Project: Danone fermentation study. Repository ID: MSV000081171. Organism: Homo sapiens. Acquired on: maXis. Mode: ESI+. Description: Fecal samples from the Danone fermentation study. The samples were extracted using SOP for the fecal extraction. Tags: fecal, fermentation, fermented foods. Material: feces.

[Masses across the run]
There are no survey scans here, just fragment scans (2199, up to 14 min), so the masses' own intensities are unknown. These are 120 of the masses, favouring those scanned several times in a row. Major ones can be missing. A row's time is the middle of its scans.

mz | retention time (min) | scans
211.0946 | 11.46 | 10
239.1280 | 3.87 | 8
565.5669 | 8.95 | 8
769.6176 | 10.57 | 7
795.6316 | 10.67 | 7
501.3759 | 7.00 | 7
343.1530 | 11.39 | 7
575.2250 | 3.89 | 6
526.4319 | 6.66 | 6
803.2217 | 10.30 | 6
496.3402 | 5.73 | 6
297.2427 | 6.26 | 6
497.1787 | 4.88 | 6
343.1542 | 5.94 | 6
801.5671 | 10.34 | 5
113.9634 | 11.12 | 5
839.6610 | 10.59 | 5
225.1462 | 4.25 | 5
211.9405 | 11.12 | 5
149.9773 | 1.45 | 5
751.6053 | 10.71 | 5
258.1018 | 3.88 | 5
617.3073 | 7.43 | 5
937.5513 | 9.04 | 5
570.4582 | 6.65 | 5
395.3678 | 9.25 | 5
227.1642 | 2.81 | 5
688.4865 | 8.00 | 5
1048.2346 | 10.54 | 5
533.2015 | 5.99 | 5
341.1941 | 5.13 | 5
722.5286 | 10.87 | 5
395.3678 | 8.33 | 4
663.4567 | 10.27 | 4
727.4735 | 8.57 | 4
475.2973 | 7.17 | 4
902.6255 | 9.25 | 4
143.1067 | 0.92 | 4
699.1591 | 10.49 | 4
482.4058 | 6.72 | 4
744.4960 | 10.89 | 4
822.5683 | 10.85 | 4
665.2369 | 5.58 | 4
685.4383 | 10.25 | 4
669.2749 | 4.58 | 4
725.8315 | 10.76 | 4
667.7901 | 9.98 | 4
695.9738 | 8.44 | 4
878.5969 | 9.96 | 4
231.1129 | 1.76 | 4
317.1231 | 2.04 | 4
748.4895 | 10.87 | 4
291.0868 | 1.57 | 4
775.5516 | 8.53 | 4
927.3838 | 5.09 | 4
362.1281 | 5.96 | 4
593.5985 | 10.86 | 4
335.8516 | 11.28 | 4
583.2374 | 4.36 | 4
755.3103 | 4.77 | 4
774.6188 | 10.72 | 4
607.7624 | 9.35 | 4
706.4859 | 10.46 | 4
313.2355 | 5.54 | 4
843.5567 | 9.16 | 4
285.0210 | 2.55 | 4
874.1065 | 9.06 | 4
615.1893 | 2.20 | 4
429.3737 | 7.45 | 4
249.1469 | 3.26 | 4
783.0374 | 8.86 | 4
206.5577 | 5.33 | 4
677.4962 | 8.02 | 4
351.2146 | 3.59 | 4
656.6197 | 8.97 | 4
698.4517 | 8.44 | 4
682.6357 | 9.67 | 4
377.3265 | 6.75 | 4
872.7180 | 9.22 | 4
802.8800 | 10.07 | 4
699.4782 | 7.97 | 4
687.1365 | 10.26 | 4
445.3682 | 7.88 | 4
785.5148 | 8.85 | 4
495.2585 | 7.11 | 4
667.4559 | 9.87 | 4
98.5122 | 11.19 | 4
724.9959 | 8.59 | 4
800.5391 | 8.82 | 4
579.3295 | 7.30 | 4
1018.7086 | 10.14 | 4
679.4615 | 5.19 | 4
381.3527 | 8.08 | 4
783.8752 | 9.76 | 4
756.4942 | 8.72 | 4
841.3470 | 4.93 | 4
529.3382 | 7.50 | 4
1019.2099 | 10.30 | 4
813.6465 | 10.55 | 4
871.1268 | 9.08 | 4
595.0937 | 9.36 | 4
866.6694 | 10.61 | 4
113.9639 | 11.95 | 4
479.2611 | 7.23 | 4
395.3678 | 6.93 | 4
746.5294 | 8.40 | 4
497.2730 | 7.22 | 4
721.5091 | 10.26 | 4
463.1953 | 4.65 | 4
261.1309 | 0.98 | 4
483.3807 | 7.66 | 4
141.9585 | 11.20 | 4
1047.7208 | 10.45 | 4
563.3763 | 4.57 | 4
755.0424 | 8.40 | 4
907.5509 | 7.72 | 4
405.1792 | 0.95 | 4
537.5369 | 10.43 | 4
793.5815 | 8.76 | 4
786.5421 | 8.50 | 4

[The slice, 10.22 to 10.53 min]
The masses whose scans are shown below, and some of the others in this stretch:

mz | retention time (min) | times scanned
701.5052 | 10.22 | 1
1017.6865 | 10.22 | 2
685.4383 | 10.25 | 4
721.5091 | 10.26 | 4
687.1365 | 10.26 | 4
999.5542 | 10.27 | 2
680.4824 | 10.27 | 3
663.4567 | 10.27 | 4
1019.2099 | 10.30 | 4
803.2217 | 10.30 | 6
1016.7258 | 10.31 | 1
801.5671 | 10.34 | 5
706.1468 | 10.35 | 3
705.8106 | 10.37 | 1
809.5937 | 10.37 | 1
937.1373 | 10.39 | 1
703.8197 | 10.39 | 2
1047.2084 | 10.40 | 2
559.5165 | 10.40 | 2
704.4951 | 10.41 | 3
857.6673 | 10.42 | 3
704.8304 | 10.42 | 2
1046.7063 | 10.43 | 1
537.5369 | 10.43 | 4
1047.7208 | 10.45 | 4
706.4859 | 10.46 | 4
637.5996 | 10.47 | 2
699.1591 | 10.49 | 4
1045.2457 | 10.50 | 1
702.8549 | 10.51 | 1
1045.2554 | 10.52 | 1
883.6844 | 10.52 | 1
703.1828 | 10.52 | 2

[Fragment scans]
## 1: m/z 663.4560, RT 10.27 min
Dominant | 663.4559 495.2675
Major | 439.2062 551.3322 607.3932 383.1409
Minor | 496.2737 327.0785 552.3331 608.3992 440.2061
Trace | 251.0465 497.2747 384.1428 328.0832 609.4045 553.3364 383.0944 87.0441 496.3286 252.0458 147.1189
Putatively Tris(2,4-di-tert-butylphenyl)phosphate (C42H63O4P, [M+H]+): CC(C)(C)c1ccc(OP(=O)(Oc2ccc(C(C)(C)C)cc2C(C)(C)C)Oc2ccc(C(C)(C)C)cc2C(C)(C)C)c(C(C)(C)C)c1. (Organic acids and derivatives > Organic phosphoric acids and derivatives).
Peaks: 663.4559 C42H64O4P+ precursor; 607.3932 C38H56O4P+ (loss of C4H8); 495.2675 C30H40O4P+; 383.1409 C22H24O4P+

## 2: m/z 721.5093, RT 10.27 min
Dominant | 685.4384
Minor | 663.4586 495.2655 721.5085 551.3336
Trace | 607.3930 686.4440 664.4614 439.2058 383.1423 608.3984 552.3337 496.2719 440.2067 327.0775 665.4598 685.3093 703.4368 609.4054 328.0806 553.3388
Tentative composition C44H70N2O4P+. This ion alone may not settle the call. Much of the strong signal is not assigned to this ion.

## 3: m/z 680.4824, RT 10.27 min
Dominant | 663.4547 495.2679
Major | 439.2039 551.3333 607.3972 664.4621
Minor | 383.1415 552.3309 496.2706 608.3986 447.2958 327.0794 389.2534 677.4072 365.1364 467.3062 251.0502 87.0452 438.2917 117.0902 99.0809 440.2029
Appears at about the same time as scan 1, and together they fit one molecule, C42H63O4P, as [M+H]+ there and [M+NH4]+ here. Tentatively Tris(2,4-di-tert-butylphenyl)phosphate, CC(C)(C)c1ccc(OP(=O)(Oc2ccc(C(C)(C)C)cc2C(C)(C)C)Oc2ccc(C(C)(C)C)cc2C(C)(C)C)c(C(C)(C)C)c1 (C42H63O4P, [M+NH4]+). A better scan would help confirm this. (p = 0.56).
Peaks: 664.4621 C42H65O4P+•; 663.4547 C42H64O4P+ (loss of NH3); 495.2679 C30H40O4P+; 439.2039 C26H32O4P+; 383.1415 C22H24O4P+; 99.0809 C6H11O+
Chance of each structure for C42H63O4P [M+NH4]+: Tris(2,4-di-tert-butylphenyl)phosphate, CC(C)(C)c1ccc(OP(=O)(Oc2ccc(C(C)(C)C)cc2C(C)(C)C)Oc2ccc(C(C)(C)C)cc2C(C)(C)C)c(C(C)(C)C)c1 (0.56); not listed (0.44)

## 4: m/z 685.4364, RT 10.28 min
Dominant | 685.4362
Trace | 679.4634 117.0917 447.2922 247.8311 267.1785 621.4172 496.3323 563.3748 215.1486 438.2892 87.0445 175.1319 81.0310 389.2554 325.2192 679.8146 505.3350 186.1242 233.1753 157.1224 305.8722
Appears at about the same time as scan 1, and the two masses fit one molecule, C42H63O4P, as [M+H]+ there and [M+Na]+ here. So this ion is probably C42H63NaO4P+.

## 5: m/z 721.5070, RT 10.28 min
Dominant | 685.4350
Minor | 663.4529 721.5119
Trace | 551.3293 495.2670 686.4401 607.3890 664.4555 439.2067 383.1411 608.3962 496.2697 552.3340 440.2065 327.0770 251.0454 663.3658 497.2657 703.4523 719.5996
Tentative composition C44H70N2O4P+. This ion alone may not settle the call. Much of the strong signal is not assigned to this ion.

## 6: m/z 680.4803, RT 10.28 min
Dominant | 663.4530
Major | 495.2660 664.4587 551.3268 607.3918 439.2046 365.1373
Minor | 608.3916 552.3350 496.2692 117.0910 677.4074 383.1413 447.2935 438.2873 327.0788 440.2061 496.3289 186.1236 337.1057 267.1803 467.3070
Elutes with scan 1, and together they fit one molecule, C42H63O4P, as [M+H]+ there and [M+NH4]+ here. Likely Tris(2,4-di-tert-butylphenyl)phosphate, CC(C)(C)c1ccc(OP(=O)(Oc2ccc(C(C)(C)C)cc2C(C)(C)C)Oc2ccc(C(C)(C)C)cc2C(C)(C)C)c(C(C)(C)C)c1 (C42H63O4P, [M+NH4]+). (p = 0.79). Class: Organic phosphoric acids and derivatives.
Peaks: 663.4530 C42H64O4P+ (loss of NH3); 607.3918 C38H56O4P+ (loss of C4H11N); 552.3350 C34H49O4P+•; 551.3268 C34H48O4P+; 495.2660 C30H40O4P+; 439.2046 C26H32O4P+; 438.2873 C25H43O4P+•; 383.1413 C22H24O4P+
Chance of each structure for C42H63O4P [M+NH4]+: Tris(2,4-di-tert-butylphenyl)phosphate, CC(C)(C)c1ccc(OP(=O)(Oc2ccc(C(C)(C)C)cc2C(C)(C)C)Oc2ccc(C(C)(C)C)cc2C(C)(C)C)c(C(C)(C)C)c1 (0.79); not listed (0.21)

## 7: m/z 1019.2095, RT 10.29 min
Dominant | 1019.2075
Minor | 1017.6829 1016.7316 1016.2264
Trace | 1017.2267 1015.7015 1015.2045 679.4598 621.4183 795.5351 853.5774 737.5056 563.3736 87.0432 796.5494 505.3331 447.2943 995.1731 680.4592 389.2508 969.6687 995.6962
Fragments with one fitting formula: 87.0432 C4H7O2+.

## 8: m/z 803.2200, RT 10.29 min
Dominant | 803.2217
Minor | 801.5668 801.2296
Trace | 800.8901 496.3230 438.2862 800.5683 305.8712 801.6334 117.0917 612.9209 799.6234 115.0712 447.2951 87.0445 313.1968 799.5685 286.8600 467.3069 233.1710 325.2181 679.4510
Fragments with one fitting formula: 117.0917 C6H13O2+, 87.0445 C4H7O2+.

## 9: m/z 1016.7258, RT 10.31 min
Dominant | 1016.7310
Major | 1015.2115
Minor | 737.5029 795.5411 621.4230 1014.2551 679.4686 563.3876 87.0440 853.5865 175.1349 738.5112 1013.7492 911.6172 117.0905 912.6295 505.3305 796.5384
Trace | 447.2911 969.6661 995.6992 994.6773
Fragments with one fitting formula: 87.0440 C4H7O2+.

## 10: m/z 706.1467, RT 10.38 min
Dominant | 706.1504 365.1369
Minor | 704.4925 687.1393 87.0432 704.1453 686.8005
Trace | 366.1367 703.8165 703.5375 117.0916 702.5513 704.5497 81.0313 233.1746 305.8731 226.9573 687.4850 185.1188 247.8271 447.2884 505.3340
Fragments with one fitting formula: 117.0916 C6H13O2+, 87.0432 C4H7O2+.

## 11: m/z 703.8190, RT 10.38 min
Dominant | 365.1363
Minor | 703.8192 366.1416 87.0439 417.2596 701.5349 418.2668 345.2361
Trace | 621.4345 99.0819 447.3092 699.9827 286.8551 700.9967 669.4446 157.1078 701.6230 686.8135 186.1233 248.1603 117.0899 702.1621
Fragments with one fitting formula: 157.1078 C6H13N4O+, 87.0439 C4H7O2+.

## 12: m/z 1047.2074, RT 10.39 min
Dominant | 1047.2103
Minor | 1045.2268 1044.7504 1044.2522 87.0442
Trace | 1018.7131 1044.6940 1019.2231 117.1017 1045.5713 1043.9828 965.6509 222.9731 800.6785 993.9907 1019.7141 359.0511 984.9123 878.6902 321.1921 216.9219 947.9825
Fragments with one fitting formula: 117.1017 C5H13N2O+, 87.0442 C4H7O2+.

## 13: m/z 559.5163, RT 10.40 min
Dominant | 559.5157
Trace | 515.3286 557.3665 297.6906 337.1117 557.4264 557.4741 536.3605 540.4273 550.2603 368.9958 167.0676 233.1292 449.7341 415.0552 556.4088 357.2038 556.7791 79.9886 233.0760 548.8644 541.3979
Composition C34H68N2NaO2+; not identified further. This ion alone may not settle the call.

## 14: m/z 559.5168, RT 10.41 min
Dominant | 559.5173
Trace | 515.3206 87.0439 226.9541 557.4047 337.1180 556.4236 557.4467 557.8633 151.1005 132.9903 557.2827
Tentative composition C34H68N2NaO2+. This ion alone may not settle the call.

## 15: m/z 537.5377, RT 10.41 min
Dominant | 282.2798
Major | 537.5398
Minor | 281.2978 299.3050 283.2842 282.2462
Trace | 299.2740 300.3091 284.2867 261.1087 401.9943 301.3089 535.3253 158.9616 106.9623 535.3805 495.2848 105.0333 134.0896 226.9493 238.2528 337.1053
[M+H]+ of C34H68N2O2; a weak lead is N-[2-(hexadecanoylamino)ethyl]hexadecanamide, CCCCCCCCCCCCCCCC(=O)NCCNC(=O)CCCCCCCCCCCCCCC or something close to it. A better scan would help confirm this. (p = 0.68).
Peaks: 537.5398 C34H69N2O2+ precursor; 299.3050 C18H39N2O+; 282.2798 C18H36NO+

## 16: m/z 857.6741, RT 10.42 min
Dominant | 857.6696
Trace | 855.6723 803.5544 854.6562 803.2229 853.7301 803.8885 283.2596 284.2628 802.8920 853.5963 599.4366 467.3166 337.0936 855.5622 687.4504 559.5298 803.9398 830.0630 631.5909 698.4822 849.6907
Tentative composition C48H94N2O8P+.

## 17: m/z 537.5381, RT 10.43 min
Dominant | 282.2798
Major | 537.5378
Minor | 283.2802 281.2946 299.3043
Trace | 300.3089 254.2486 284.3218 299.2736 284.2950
[M+H]+ of C34H68N2O2; a weak lead is N-[2-(hexadecanoylamino)ethyl]hexadecanamide, CCCCCCCCCCCCCCCC(=O)NCCNC(=O)CCCCCCCCCCCCCCC or something close to it. (p = 0.68). Class: Fatty Acyls.
Peaks: 537.5378 C34H69N2O2+ precursor; 299.3043 C18H39N2O+; 282.2798 C18H36NO+; 281.2946 C18H37N2+

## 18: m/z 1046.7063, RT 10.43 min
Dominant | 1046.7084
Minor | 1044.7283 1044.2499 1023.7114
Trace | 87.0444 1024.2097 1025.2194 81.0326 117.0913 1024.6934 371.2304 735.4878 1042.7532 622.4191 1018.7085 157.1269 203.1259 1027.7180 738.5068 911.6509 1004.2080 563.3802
Losses from the precursor: CO to 1018.7085. Fragments with one fitting formula: 117.0913 C6H13O2+, 87.0444 C4H7O2+.

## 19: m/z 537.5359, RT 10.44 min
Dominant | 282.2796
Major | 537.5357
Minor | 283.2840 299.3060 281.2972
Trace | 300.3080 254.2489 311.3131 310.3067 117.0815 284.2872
[M+H]+ of C34H68N2O2; a weak lead is N-[2-(hexadecanoylamino)ethyl]hexadecanamide, CCCCCCCCCCCCCCCC(=O)NCCNC(=O)CCCCCCCCCCCCCCC or something close to it. (p = 0.68). Class: Fatty Acyls.
Peaks: 537.5357 C34H69N2O2+ precursor; 299.3060 C18H39N2O+; 282.2796 C18H36NO+

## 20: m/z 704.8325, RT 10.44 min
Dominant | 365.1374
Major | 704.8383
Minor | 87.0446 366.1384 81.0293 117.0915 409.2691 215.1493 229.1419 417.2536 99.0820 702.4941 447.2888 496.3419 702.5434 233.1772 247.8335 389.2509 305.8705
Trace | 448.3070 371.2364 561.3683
Fragments with one fitting formula: 117.0915 C6H13O2+, 87.0446 C4H7O2+.

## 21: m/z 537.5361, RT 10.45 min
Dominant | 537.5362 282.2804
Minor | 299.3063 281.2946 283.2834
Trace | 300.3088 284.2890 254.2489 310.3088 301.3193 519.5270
[M+H]+ of C34H68N2O2; a weak lead is N-[2-(hexadecanoylamino)ethyl]hexadecanamide, CCCCCCCCCCCCCCCC(=O)NCCNC(=O)CCCCCCCCCCCCCCC or something close to it. (p = 0.68). Class: Fatty Acyls.
Peaks: 537.5362 C34H69N2O2+ precursor; 299.3063 C18H39N2O+; 282.2804 C18H36NO+; 281.2946 C18H37N2+

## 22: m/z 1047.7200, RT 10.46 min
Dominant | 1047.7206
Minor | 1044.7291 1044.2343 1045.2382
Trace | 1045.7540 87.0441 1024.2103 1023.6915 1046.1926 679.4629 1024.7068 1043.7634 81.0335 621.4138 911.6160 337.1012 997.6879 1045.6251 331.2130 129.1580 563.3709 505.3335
Fragments with one fitting formula: 87.0441 C4H7O2+, 81.0335 C5H5O+.

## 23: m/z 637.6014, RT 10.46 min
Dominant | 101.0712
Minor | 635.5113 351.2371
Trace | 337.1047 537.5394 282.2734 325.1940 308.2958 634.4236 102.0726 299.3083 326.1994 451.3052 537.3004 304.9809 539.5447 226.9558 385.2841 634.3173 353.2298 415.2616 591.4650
Likely inorganic or metal-containing ion. A better scan would help confirm this. (p = 0.77)

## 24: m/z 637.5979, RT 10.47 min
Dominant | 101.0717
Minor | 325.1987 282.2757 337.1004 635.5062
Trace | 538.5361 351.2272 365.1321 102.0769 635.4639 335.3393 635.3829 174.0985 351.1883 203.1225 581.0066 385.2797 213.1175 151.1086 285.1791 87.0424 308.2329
Likely inorganic or metal-containing ion. A better scan would help confirm this. (p = 0.75)

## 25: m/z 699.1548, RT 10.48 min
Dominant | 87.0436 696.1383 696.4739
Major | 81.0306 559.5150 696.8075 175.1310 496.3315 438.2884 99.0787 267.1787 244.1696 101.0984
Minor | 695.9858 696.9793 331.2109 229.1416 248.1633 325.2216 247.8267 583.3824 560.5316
Fragments with one fitting formula: 87.0436 C4H7O2+.

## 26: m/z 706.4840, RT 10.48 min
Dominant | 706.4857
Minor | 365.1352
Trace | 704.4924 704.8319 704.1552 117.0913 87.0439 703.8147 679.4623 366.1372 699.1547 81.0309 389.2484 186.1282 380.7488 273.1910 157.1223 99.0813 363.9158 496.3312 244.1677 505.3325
Fragments with one fitting formula: 157.1223 C9H17O2+, 117.0913 C6H13O2+, 99.0813 C6H11O+, 87.0439 C4H7O2+.

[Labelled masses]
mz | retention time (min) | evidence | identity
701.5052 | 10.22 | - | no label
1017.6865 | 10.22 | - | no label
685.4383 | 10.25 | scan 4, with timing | probably [M+Na]+ of the molecule that gives 663.4567 (putatively Tris(2,4-di-tert-butylphenyl)phosphate), usually a lab contaminant
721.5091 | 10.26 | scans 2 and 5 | tentatively C44H70N2O4P+ (the spectrum may be mixed)
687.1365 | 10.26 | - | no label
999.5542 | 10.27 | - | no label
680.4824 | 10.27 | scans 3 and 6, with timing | probably [M+NH4]+ of the molecule that gives 663.4567 (putatively Tris(2,4-di-tert-butylphenyl)phosphate), usually a lab contaminant
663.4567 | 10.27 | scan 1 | putatively Tris(2,4-di-tert-butylphenyl)phosphate, C42H63O4P [M+H]+, usually a lab contaminant
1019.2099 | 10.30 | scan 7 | no label
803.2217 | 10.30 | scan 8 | no label
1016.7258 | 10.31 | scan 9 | no label
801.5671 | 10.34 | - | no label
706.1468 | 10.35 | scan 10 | no label
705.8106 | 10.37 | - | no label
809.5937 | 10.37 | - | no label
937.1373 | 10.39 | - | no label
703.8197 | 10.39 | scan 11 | no label
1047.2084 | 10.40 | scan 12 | no label
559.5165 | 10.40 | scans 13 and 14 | probably C34H68N2NaO2+
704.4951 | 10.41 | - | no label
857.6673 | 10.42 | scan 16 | tentatively C48H94N2O8P+
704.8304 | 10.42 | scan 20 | no label
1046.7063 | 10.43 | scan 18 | no label
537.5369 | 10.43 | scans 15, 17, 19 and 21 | tentatively N-[2-(hexadecanoylamino)ethyl]hexadecanamide or an isomer, C34H68N2O2 [M+H]+, usually a lab contaminant
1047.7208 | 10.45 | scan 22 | no label
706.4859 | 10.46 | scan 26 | no label
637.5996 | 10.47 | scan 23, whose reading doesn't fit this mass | no label
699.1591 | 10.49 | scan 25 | no label
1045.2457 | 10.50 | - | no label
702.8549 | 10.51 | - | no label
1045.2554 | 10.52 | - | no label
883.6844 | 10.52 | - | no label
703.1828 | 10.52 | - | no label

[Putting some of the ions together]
- At 10.27 min, 3 masses probably come from one molecule, putatively Tris(2,4-di-tert-butylphenyl)phosphate (C42H63O4P), usually a lab contaminant: 663.4567 [M+H]+, 685.4383 [M+Na]+ and 680.4824 [M+NH4]+.